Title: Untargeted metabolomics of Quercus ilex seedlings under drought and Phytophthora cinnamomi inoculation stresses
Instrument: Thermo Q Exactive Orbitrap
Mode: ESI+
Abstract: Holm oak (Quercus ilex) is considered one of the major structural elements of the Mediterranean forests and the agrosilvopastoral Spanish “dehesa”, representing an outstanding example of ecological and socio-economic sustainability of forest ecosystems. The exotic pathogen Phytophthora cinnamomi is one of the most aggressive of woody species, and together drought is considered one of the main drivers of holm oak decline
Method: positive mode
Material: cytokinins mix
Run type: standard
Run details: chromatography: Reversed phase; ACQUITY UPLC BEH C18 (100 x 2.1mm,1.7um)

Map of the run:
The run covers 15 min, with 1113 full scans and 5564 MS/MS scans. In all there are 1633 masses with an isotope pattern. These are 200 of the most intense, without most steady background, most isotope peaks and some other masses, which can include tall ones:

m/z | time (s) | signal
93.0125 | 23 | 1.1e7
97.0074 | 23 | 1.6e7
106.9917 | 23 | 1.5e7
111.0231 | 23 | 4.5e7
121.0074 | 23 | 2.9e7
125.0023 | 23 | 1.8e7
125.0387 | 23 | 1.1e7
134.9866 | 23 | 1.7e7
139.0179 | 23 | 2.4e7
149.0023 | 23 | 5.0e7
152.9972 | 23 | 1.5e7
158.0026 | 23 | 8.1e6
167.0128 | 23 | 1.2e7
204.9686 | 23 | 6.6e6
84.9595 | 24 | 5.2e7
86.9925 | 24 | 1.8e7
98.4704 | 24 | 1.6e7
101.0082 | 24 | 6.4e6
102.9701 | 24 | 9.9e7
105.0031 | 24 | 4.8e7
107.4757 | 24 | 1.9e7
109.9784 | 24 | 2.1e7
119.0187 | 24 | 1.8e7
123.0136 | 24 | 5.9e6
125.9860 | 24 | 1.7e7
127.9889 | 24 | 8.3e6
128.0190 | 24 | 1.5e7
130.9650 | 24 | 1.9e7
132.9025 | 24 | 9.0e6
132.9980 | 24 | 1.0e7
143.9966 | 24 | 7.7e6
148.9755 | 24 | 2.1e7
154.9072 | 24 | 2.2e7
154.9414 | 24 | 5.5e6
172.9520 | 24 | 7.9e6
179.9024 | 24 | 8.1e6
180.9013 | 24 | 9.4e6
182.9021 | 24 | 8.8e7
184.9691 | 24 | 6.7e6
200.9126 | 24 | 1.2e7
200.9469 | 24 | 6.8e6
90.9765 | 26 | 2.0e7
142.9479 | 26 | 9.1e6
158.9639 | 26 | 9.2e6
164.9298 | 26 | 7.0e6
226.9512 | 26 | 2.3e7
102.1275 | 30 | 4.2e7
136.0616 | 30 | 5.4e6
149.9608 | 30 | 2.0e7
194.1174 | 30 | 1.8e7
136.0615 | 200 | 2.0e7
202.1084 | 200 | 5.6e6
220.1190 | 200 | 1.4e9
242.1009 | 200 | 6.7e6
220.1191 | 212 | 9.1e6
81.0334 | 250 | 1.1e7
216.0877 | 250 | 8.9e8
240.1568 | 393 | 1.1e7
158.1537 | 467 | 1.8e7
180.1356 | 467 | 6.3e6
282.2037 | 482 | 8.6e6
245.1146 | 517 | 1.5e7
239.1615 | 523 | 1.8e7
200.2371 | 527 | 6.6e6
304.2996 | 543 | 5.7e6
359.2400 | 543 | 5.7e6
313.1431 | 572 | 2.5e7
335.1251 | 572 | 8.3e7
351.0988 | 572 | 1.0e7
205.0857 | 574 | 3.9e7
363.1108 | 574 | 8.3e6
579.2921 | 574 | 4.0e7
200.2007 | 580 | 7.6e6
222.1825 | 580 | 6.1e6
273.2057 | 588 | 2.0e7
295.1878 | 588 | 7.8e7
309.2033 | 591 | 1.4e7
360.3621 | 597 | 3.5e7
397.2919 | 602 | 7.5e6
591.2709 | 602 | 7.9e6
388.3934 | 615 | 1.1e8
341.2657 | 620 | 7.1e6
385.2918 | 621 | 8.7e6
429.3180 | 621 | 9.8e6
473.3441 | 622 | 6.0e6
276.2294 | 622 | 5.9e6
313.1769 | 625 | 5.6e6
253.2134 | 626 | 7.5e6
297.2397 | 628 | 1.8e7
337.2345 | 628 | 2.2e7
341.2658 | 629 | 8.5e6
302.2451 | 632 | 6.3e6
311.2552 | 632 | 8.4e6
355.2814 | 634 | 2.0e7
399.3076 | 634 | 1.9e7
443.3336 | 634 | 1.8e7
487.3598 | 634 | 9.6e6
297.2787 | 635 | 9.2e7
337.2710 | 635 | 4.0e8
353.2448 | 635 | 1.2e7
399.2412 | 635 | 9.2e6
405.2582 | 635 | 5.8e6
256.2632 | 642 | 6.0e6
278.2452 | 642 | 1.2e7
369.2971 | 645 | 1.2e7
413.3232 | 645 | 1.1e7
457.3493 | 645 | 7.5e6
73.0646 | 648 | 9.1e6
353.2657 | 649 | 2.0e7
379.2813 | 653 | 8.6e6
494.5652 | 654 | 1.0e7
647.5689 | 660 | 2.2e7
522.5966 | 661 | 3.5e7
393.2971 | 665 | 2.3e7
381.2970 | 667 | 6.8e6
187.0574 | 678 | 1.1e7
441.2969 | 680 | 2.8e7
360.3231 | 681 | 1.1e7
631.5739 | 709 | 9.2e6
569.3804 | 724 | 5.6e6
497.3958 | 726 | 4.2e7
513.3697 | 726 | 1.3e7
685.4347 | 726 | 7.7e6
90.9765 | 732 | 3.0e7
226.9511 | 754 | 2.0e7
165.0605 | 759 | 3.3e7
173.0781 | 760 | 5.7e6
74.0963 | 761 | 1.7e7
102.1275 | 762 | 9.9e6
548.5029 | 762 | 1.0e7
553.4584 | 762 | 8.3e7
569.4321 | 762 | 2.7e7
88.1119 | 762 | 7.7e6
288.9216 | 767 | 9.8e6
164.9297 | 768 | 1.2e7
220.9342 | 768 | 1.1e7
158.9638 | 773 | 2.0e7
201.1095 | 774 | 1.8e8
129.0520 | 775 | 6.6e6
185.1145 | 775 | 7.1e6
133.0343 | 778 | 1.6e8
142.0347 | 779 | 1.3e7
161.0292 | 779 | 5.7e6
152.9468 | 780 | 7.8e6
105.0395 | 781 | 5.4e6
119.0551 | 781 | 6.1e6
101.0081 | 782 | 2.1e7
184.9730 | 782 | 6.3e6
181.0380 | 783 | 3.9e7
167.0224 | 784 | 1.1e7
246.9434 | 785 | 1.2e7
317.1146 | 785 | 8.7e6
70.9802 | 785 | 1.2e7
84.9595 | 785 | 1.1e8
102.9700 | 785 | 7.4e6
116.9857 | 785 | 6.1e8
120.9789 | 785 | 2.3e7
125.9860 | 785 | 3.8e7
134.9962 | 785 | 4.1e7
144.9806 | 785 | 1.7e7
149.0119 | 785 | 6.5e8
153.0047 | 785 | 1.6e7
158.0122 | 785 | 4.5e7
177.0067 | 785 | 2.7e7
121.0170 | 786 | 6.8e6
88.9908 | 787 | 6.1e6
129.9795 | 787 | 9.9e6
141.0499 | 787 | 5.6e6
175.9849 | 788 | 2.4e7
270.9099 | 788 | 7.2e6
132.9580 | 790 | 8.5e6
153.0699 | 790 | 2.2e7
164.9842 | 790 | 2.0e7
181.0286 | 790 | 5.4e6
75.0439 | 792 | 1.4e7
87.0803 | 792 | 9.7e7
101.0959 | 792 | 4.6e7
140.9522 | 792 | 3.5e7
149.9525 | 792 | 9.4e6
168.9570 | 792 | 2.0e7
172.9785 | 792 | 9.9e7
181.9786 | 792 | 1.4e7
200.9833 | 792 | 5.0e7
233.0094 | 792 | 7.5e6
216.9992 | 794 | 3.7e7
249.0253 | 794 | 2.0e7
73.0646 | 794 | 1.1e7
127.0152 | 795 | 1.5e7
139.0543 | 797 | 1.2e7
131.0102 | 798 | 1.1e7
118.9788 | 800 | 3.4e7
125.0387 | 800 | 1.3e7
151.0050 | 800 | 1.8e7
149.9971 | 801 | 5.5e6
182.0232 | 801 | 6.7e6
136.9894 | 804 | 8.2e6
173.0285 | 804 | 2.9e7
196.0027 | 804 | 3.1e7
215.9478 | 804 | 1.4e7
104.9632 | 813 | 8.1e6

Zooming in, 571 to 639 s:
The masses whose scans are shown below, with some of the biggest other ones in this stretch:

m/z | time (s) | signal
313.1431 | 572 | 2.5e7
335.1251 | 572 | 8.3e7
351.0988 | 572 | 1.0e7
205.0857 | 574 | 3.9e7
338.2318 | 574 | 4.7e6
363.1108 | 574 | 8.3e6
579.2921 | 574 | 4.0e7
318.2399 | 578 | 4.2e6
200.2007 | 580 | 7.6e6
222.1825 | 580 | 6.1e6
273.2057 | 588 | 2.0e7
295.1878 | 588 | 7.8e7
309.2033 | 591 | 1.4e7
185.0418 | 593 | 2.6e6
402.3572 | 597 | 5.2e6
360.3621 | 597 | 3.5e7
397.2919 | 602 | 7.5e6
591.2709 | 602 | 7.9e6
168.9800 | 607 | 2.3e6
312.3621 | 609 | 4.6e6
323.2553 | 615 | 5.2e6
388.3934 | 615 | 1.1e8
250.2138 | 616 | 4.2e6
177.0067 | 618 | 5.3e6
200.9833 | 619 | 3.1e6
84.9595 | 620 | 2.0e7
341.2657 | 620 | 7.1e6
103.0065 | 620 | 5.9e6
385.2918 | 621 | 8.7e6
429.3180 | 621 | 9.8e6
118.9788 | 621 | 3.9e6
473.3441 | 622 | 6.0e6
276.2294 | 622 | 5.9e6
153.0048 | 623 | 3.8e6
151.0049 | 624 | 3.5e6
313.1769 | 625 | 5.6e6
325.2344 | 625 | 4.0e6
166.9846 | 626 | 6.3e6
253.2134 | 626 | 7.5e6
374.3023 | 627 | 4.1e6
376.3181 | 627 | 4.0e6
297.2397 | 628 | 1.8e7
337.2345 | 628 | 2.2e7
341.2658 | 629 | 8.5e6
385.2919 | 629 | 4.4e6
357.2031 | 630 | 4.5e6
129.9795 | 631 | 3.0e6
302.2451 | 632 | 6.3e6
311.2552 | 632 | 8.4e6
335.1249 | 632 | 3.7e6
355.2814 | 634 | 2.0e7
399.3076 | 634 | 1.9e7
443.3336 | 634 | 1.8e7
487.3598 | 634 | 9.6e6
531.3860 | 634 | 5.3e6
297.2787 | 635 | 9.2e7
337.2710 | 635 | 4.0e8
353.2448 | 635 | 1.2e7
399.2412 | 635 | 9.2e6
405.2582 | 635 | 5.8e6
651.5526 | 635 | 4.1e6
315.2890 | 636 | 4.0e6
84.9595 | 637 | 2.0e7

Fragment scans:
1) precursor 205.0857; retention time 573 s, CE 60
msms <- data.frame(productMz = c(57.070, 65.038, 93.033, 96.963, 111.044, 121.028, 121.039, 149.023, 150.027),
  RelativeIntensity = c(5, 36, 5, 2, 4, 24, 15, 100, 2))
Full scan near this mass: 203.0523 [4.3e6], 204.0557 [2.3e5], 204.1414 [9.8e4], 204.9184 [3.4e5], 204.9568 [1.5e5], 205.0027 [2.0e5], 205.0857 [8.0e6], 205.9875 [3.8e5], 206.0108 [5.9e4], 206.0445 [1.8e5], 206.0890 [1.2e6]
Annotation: [M+H-H2O]+ of C12H14O4, probably Monobutyl phthalate, CCCCOC(=O)c1ccccc1C(=O)O. Class: Benzene and substituted derivatives.
Ranked candidates for C12H14O4 [M+H-H2O]+: Monobutyl phthalate, CCCCOC(=O)c1ccccc1C(=O)O 0.70; not listed 0.30
Peak assignments: 57.070 C4H9+ (piece *CCCC); 65.038 C5H5+ (C7H8O3 lost); 93.033 C6H5O+ (C6H8O2 lost); 121.028 C7H5O2+ (piece *c1ccccc1C(=O)O); 149.023 C8H5O3+ (piece *C(=O)c1ccccc1C(=O)O)

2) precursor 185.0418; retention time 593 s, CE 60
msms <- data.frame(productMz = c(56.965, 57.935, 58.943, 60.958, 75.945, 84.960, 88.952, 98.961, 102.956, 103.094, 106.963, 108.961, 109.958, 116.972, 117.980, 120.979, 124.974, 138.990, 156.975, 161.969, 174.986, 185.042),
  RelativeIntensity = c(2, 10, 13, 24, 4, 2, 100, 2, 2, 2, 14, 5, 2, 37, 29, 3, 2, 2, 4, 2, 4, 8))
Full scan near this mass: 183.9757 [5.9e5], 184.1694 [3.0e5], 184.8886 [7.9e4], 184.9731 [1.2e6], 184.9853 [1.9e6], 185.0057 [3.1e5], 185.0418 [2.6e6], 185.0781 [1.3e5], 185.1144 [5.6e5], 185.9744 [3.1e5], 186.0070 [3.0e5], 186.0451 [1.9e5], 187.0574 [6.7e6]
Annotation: Reads as inorganic or metal-containing ion. The spectrum may be mixed.

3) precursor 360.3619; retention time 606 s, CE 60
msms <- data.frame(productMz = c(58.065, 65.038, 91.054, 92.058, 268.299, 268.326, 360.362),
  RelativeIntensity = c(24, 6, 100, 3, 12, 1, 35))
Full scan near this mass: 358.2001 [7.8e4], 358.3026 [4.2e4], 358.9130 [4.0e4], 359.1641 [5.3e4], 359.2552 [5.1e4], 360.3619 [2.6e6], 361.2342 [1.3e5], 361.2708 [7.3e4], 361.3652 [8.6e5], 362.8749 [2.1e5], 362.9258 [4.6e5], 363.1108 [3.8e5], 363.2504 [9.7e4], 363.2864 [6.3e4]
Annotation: [M]+ of C25H46N: Cetalkonium, CCCCCCCCCCCCCCCC[N+](C)(C)Cc1ccccc1, or an isomer much like it. Class: Benzene and substituted derivatives.
Peak assignments: 58.065 C3H8N+; 65.038 C5H5+; 91.054 C7H7+; 268.299 C18H38N+ (C7H8 lost); 360.362 C25H46N+ precursor

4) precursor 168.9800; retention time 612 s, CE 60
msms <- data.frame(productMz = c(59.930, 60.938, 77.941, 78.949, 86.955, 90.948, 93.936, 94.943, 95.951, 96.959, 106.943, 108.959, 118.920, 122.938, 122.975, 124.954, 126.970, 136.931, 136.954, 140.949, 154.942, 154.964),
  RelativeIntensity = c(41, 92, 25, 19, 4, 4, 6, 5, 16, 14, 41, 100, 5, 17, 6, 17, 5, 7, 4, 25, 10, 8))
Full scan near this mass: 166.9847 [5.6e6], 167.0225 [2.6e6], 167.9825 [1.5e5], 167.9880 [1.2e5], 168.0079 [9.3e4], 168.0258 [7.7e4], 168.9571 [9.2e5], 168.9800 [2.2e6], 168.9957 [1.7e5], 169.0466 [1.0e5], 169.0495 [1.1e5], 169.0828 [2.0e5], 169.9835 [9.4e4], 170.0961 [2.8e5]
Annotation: Reads as inorganic or metal-containing ion.

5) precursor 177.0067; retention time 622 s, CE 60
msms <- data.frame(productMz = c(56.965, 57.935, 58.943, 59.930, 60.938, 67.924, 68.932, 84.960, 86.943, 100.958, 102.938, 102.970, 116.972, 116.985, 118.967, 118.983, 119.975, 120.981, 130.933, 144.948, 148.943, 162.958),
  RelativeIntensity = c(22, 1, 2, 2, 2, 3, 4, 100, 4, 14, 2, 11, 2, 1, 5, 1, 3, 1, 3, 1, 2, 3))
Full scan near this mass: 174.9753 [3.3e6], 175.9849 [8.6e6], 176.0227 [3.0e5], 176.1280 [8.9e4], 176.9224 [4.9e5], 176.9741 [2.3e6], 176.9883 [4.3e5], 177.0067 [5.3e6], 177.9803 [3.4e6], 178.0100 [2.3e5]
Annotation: Reads as inorganic or metal-containing ion.

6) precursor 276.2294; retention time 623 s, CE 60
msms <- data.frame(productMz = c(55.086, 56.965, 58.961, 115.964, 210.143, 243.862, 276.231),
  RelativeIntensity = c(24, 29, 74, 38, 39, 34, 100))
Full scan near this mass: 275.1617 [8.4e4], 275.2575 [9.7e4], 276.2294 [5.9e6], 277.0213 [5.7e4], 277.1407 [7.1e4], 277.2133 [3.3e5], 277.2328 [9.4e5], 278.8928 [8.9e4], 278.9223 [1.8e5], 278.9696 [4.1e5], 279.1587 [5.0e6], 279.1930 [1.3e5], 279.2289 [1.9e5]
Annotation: Composition C16H31NNaO+; not identified further. This ion alone may not settle the call. Some main peaks are unassigned, so the spectrum may be mixed.

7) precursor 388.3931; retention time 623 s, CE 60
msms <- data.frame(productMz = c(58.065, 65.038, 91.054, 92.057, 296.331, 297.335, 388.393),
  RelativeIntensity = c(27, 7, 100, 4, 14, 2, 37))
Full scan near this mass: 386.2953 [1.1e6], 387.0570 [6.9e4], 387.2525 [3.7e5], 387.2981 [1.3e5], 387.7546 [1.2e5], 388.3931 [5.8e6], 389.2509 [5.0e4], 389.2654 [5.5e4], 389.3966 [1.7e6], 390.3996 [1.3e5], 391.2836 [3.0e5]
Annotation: Composition C27H50N+; not identified further. Class: Benzene and substituted derivatives.
Peak assignments: 58.065 C3H8N+; 65.038 C5H5+; 91.054 C7H7+; 296.331 C20H42N+ (C7H8 lost); 388.393 C27H50N+ precursor

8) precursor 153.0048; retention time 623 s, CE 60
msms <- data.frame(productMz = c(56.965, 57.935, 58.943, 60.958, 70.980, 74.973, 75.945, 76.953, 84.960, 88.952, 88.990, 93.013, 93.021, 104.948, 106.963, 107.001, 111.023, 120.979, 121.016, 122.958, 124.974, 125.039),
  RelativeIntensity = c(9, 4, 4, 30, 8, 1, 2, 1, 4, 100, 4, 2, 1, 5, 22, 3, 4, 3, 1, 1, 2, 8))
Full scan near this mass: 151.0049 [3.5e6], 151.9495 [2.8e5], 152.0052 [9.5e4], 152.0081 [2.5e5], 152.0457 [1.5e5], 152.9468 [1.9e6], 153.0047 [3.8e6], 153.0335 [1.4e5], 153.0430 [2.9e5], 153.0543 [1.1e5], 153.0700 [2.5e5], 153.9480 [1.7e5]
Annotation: Reads as inorganic or metal-containing ion.

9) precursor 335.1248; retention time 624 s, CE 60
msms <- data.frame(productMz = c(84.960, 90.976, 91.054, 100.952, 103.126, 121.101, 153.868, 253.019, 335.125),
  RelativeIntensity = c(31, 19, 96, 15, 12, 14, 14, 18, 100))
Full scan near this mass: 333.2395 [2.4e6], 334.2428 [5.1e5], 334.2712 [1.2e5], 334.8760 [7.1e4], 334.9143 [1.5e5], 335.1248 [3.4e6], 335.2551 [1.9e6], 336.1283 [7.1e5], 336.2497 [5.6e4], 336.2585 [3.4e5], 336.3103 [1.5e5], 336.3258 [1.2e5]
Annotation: [M+Na]+ of C19H20O4; probably Benzyl butyl phthalate, CCCCOC(=O)c1ccccc1C(=O)OCc1ccccc1 or a near isomer.
Ranked candidates for C19H20O4 [M+Na]+: Benzyl butyl phthalate, CCCCOC(=O)c1ccccc1C(=O)OCc1ccccc1 0.22; C=CCc1c2c(cc3c(=O)cc(C(=O)OCC)oc13)CCCC2 0.05; not listed 0.73
Peak assignments: 91.054 C7H7+; 121.101 C9H13+; 335.125 C19H20NaO4+ precursor

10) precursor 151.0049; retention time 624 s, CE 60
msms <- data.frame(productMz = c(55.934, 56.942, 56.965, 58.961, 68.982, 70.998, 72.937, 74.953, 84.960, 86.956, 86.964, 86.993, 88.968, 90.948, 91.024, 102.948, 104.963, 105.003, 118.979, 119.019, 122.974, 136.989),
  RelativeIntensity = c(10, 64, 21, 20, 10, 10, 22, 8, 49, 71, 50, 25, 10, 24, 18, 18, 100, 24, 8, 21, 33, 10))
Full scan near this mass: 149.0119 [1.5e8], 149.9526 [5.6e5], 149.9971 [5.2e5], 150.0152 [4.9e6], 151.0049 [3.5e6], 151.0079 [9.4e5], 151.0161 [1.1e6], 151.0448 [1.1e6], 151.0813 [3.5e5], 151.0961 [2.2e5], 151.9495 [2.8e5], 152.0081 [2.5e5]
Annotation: Reads as inorganic or metal-containing ion. The spectrum may be mixed.

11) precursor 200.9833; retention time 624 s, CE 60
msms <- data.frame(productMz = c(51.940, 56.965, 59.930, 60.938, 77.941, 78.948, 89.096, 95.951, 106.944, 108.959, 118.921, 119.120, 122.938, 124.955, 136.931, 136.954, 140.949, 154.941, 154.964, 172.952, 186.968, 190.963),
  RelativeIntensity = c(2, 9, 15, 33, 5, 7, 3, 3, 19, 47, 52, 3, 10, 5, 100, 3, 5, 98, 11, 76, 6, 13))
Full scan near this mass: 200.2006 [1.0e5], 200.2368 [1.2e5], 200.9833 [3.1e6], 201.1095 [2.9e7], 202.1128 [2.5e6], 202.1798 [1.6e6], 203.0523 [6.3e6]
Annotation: Reads as inorganic or metal-containing ion. The spectrum may be mixed.

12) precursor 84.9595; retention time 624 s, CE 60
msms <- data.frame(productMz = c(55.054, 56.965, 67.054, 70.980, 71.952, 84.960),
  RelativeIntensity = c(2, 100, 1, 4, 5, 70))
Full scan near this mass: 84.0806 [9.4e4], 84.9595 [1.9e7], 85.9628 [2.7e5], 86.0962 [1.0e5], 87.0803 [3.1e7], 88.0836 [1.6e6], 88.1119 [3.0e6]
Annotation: Reads as inorganic or metal-containing ion.

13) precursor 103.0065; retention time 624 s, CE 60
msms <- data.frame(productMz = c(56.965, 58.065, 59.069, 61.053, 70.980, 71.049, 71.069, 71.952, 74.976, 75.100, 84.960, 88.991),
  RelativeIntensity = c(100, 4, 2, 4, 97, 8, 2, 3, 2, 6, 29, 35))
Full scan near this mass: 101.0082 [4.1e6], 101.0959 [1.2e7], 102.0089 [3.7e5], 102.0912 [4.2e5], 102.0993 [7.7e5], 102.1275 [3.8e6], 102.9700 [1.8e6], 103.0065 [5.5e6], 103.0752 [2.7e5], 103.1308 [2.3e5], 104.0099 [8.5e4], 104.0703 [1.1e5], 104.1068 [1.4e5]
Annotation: Reads as calcium adduct ion (CaC2H7O2+).

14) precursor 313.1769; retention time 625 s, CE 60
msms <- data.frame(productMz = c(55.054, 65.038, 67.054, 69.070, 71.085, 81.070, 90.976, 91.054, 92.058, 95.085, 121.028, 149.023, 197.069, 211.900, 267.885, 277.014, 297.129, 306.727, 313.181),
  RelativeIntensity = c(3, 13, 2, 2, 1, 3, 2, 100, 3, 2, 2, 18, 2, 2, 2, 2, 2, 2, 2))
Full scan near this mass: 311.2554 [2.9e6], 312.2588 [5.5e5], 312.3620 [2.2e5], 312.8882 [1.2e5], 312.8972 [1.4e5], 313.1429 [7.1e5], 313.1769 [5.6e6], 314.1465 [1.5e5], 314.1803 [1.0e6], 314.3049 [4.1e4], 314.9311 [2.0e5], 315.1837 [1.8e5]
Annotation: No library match. Tentative formulas, best first: C13H30O6P+, score 0.56; C18H26NaO3+, score 0.12. Top candidate: [M+H]+ of C13H29O6P. Under C13H30O6P+: peaks explained: 91.054 C7H7+, 65.038 C5H5+.

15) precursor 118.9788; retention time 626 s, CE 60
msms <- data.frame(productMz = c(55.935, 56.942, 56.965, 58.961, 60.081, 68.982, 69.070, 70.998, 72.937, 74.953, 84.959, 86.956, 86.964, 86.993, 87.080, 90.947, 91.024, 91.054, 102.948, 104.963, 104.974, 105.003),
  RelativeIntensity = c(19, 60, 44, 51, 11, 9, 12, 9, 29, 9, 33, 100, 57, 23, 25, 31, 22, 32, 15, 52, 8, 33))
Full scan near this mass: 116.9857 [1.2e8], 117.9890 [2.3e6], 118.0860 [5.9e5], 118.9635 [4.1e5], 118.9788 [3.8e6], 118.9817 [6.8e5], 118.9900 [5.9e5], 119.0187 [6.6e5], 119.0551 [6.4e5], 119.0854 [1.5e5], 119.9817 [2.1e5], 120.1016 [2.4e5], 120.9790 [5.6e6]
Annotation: Reads as inorganic or metal-containing ion.

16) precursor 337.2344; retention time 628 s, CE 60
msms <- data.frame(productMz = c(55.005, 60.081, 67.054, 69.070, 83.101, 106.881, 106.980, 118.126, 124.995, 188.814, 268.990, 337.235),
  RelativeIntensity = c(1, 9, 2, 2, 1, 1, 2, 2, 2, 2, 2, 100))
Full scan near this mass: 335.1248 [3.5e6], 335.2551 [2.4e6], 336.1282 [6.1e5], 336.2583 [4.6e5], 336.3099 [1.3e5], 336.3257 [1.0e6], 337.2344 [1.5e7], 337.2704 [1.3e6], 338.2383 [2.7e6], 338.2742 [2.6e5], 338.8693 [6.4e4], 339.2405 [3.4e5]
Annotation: Composition C18H34NaO4+; not identified further. This ion alone may not settle the call.

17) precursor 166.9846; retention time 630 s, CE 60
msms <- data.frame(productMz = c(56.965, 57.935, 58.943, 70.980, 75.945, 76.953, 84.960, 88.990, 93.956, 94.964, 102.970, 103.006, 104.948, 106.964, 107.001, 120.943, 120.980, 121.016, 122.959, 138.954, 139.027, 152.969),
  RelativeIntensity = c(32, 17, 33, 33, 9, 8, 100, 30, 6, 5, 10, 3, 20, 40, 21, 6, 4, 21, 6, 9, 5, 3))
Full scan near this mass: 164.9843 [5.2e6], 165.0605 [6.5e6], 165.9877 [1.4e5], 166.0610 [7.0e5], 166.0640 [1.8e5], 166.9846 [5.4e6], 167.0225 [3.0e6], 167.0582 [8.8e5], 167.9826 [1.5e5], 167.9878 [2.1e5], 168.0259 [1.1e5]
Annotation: Reads as inorganic or metal-containing ion.

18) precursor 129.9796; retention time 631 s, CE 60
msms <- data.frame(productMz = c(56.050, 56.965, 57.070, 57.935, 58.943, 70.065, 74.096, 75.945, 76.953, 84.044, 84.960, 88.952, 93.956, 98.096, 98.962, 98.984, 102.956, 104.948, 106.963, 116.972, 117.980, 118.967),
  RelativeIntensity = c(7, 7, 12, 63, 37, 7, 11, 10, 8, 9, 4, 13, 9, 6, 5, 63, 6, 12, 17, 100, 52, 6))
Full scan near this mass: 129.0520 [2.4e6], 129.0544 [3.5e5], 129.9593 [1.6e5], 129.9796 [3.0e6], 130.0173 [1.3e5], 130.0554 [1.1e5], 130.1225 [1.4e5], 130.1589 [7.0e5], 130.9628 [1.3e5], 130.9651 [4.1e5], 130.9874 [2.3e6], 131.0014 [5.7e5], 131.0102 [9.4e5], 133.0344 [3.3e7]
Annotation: Reads as inorganic or metal-containing ion.

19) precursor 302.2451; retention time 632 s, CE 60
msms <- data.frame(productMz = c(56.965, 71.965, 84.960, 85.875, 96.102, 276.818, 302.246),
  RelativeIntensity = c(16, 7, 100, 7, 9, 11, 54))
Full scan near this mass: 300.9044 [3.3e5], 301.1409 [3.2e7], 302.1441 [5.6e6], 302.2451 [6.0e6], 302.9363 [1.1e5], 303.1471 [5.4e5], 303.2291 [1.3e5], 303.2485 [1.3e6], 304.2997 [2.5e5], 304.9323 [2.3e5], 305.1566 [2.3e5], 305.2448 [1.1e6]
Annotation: Composition C18H33NNaO+; not identified further. This ion alone may not settle the call. Some main peaks are unassigned, so the spectrum may be mixed.

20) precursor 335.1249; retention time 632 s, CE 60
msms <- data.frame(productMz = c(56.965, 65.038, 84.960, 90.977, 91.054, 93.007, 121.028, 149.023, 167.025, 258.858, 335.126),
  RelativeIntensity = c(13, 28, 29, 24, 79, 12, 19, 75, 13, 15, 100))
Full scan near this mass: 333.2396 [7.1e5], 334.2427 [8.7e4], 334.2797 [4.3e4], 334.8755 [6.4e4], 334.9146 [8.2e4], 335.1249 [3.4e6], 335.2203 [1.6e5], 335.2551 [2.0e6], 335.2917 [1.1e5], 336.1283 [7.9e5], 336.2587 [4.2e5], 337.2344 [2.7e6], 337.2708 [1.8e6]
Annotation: Tentatively Benzyl butyl phthalate, CCCCOC(=O)c1ccccc1C(=O)OCc1ccccc1 or a related isomer (C19H20O4, [M+Na]+).
Peak assignments: 65.038 C5H5+; 91.054 C7H7+; 121.028 C7H5O2+; 149.023 C8H5O3+ (C11H15NaO lost); 335.126 C19H20NaO4+ precursor

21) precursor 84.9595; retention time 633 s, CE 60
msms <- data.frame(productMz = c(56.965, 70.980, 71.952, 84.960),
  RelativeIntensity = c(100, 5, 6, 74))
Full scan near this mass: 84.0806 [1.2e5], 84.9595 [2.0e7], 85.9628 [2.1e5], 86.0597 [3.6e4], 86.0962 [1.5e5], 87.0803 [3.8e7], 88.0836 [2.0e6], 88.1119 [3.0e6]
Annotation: Reads as inorganic or metal-containing ion.

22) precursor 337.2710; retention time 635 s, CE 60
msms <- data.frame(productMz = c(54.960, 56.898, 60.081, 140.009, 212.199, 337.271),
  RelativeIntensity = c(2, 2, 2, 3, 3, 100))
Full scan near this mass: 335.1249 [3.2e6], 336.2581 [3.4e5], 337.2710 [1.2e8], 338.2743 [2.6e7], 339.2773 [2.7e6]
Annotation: Composition C19H38NaO3+; not identified further. This ion alone may not settle the call.

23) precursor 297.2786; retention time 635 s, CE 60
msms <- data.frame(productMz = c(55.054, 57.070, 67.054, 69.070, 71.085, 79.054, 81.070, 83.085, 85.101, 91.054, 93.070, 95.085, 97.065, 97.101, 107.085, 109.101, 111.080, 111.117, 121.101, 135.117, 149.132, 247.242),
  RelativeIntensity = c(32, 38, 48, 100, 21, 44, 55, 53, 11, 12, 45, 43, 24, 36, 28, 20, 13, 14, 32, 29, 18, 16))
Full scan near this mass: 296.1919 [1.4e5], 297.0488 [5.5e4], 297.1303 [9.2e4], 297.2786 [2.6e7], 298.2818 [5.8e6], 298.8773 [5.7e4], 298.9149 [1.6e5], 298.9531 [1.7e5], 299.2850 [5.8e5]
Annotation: A weak lead: FA 18:1 methyl ester, C19H36O2, [M+H]+.
Peak assignments: 55.054 C4H7+; 57.070 C4H9+; 67.054 C5H7+; 69.070 C5H9+; 71.085 C5H11+; 79.054 C6H7+; 81.070 C6H9+; 83.085 C6H11+; 85.101 C6H13+; 91.054 C7H7+; 93.070 C7H9+; 95.085 C7H11+; 97.065 C6H9O+; 97.101 C7H13+; 107.085 C8H11+; 109.101 C8H13+ (C11H24O2 lost); 111.080 C7H11O+ (C12H26O lost); 111.117 C8H15+ (C11H22O2 lost); 121.101 C9H13+; 135.117 C10H15+; 149.132 C11H17+; 247.242 C18H31+

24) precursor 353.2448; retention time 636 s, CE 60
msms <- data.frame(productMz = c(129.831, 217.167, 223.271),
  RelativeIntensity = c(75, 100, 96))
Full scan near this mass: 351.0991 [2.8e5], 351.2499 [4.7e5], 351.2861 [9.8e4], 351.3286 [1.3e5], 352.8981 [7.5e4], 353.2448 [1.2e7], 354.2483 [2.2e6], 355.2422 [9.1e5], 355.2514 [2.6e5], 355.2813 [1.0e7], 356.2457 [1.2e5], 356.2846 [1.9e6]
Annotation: Appears at about the same time as scan 22, and the two masses fit one molecule, C19H38O3, as [M+Na]+ there and [M+K]+ here. So this ion is probably C19H38KO3+.

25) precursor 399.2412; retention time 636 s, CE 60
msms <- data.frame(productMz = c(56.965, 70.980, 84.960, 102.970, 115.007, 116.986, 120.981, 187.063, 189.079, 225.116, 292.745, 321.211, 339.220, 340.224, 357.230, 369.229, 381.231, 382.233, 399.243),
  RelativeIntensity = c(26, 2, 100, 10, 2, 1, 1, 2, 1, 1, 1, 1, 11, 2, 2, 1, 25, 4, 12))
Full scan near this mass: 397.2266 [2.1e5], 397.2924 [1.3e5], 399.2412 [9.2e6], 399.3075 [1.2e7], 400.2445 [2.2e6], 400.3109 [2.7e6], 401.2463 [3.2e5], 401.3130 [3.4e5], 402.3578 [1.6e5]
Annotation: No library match. Formula: undetermined. The spectrum may be mixed.

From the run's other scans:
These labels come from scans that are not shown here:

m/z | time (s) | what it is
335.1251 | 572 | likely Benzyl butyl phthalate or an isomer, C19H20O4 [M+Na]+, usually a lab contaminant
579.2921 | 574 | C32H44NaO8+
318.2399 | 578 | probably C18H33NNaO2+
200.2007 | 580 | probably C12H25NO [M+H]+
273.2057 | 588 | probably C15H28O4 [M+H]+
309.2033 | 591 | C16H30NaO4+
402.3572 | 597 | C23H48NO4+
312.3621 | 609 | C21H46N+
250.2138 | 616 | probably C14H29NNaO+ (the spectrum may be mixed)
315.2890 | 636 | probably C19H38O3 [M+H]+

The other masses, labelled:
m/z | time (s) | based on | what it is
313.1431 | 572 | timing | probably [M+H]+ of the molecule that gives 335.1251 (likely Benzyl butyl phthalate or an isomer), usually a lab contaminant
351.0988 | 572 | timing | probably [M+K]+ of the molecule that gives 335.1251 (likely Benzyl butyl phthalate or an isomer), usually a lab contaminant
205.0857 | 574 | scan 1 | likely Monobutyl phthalate, C12H14O4 [M+H-H2O]+, usually a lab contaminant
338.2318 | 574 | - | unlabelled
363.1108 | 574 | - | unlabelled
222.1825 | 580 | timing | probably [M+Na]+ of the molecule that gives 200.2007 (C12H25NO)
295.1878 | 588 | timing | probably [M+Na]+ of the molecule that gives 273.2057 (C15H28O4)
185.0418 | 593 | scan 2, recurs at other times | probably an inorganic or metal-containing ion (perhaps background, or a peak's tail)
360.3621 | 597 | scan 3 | Cetalkonium or an isomer, C25H46N [M]+, usually a lab contaminant
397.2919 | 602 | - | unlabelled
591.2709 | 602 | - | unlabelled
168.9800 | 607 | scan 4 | probably an inorganic or metal-containing ion
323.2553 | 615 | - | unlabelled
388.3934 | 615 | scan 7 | C27H50N+
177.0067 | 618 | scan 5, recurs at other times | probably an inorganic or metal-containing ion (perhaps background, or a peak's tail)
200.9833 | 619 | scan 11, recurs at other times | probably an inorganic or metal-containing ion (perhaps background, or a peak's tail)
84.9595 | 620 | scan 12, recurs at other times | probably an inorganic or metal-containing ion (perhaps background, or a peak's tail)
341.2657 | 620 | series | probably a PEG-type polymer or detergent, one of a series with steps of C2H4O
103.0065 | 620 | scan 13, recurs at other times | probably a calcium adduct ion (perhaps background, or a peak's tail)
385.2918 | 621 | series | probably a PEG-type polymer or detergent, one of a series with steps of C2H4O
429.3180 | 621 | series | probably a PEG-type polymer or detergent, one of a series with steps of C2H4O
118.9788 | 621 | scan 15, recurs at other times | probably an inorganic or metal-containing ion (perhaps background, or a peak's tail)
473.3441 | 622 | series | probably a PEG-type polymer or detergent, one of a series with steps of C2H4O
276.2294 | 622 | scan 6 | probably C16H31NNaO+ (the spectrum may be mixed)
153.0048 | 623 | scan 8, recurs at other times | probably an inorganic or metal-containing ion (perhaps background, or a peak's tail)
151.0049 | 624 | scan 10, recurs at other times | probably an inorganic or metal-containing ion (perhaps background, or a peak's tail)
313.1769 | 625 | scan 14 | unlabelled
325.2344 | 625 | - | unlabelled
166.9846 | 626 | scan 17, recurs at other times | probably an inorganic or metal-containing ion (perhaps background, or a peak's tail)
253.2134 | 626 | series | probably a PEG-type polymer or detergent, one of a series with steps of C2H4O
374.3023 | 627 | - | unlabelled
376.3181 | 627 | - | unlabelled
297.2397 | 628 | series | probably a PEG-type polymer or detergent, one of a series with steps of C2H4O
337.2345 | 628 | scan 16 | probably C18H34NaO4+
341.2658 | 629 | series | probably a PEG-type polymer or detergent, one of a series with steps of C2H4O
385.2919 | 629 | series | probably a PEG-type polymer or detergent, one of a series with steps of C2H4O
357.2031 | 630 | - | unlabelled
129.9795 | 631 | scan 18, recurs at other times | probably an inorganic or metal-containing ion (perhaps background, or a peak's tail)
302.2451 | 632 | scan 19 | probably C18H33NNaO+ (the spectrum may be mixed)
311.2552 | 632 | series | probably a PEG-type polymer or detergent, one of a series with steps of C2H4O
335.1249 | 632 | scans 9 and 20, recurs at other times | likely Benzyl butyl phthalate or an isomer, C19H20O4 [M+Na]+, usually a lab contaminant (perhaps background, or a peak's tail)
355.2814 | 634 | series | probably a PEG-type polymer or detergent, one of a series with steps of C2H4O
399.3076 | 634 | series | probably a PEG-type polymer or detergent, one of a series with steps of C2H4O
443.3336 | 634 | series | probably a PEG-type polymer or detergent, one of a series with steps of C2H4O
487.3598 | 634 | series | probably a PEG-type polymer or detergent, one of a series with steps of C2H4O
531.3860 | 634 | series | probably a PEG-type polymer or detergent, one of a series with steps of C2H4O
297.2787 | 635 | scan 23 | tentatively FA 18:1 methyl ester, C19H36O2 [M+H]+
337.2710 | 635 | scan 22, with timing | probably [M+Na]+ of the molecule that gives 315.2890 (C19H38O3)
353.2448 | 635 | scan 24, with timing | probably [M+K]+ of the molecule that gives 315.2890 (C19H38O3)
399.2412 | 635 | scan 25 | unlabelled
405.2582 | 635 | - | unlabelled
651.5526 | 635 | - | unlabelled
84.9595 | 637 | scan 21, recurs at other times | probably an inorganic or metal-containing ion (perhaps background, or a peak's tail)

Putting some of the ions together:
- At 572 s, 3 masses probably come from one molecule, likely Benzyl butyl phthalate or an isomer (C19H20O4), usually a lab contaminant: 335.1251 [M+Na]+, 313.1431 [M+H]+ and 351.0988 [M+K]+.
- At 580 s, 2 masses probably come from one molecule, C12H25NO: 200.2007 [M+H]+ and 222.1825 [M+Na]+.
- At 588 s, 2 masses probably come from one molecule, C15H28O4: 273.2057 [M+H]+ and 295.1878 [M+Na]+.
- At 636 s, 3 masses probably come from one molecule, C19H38O3: 315.2890 [M+H]+, 337.2710 [M+Na]+ and 353.2448 [M+K]+.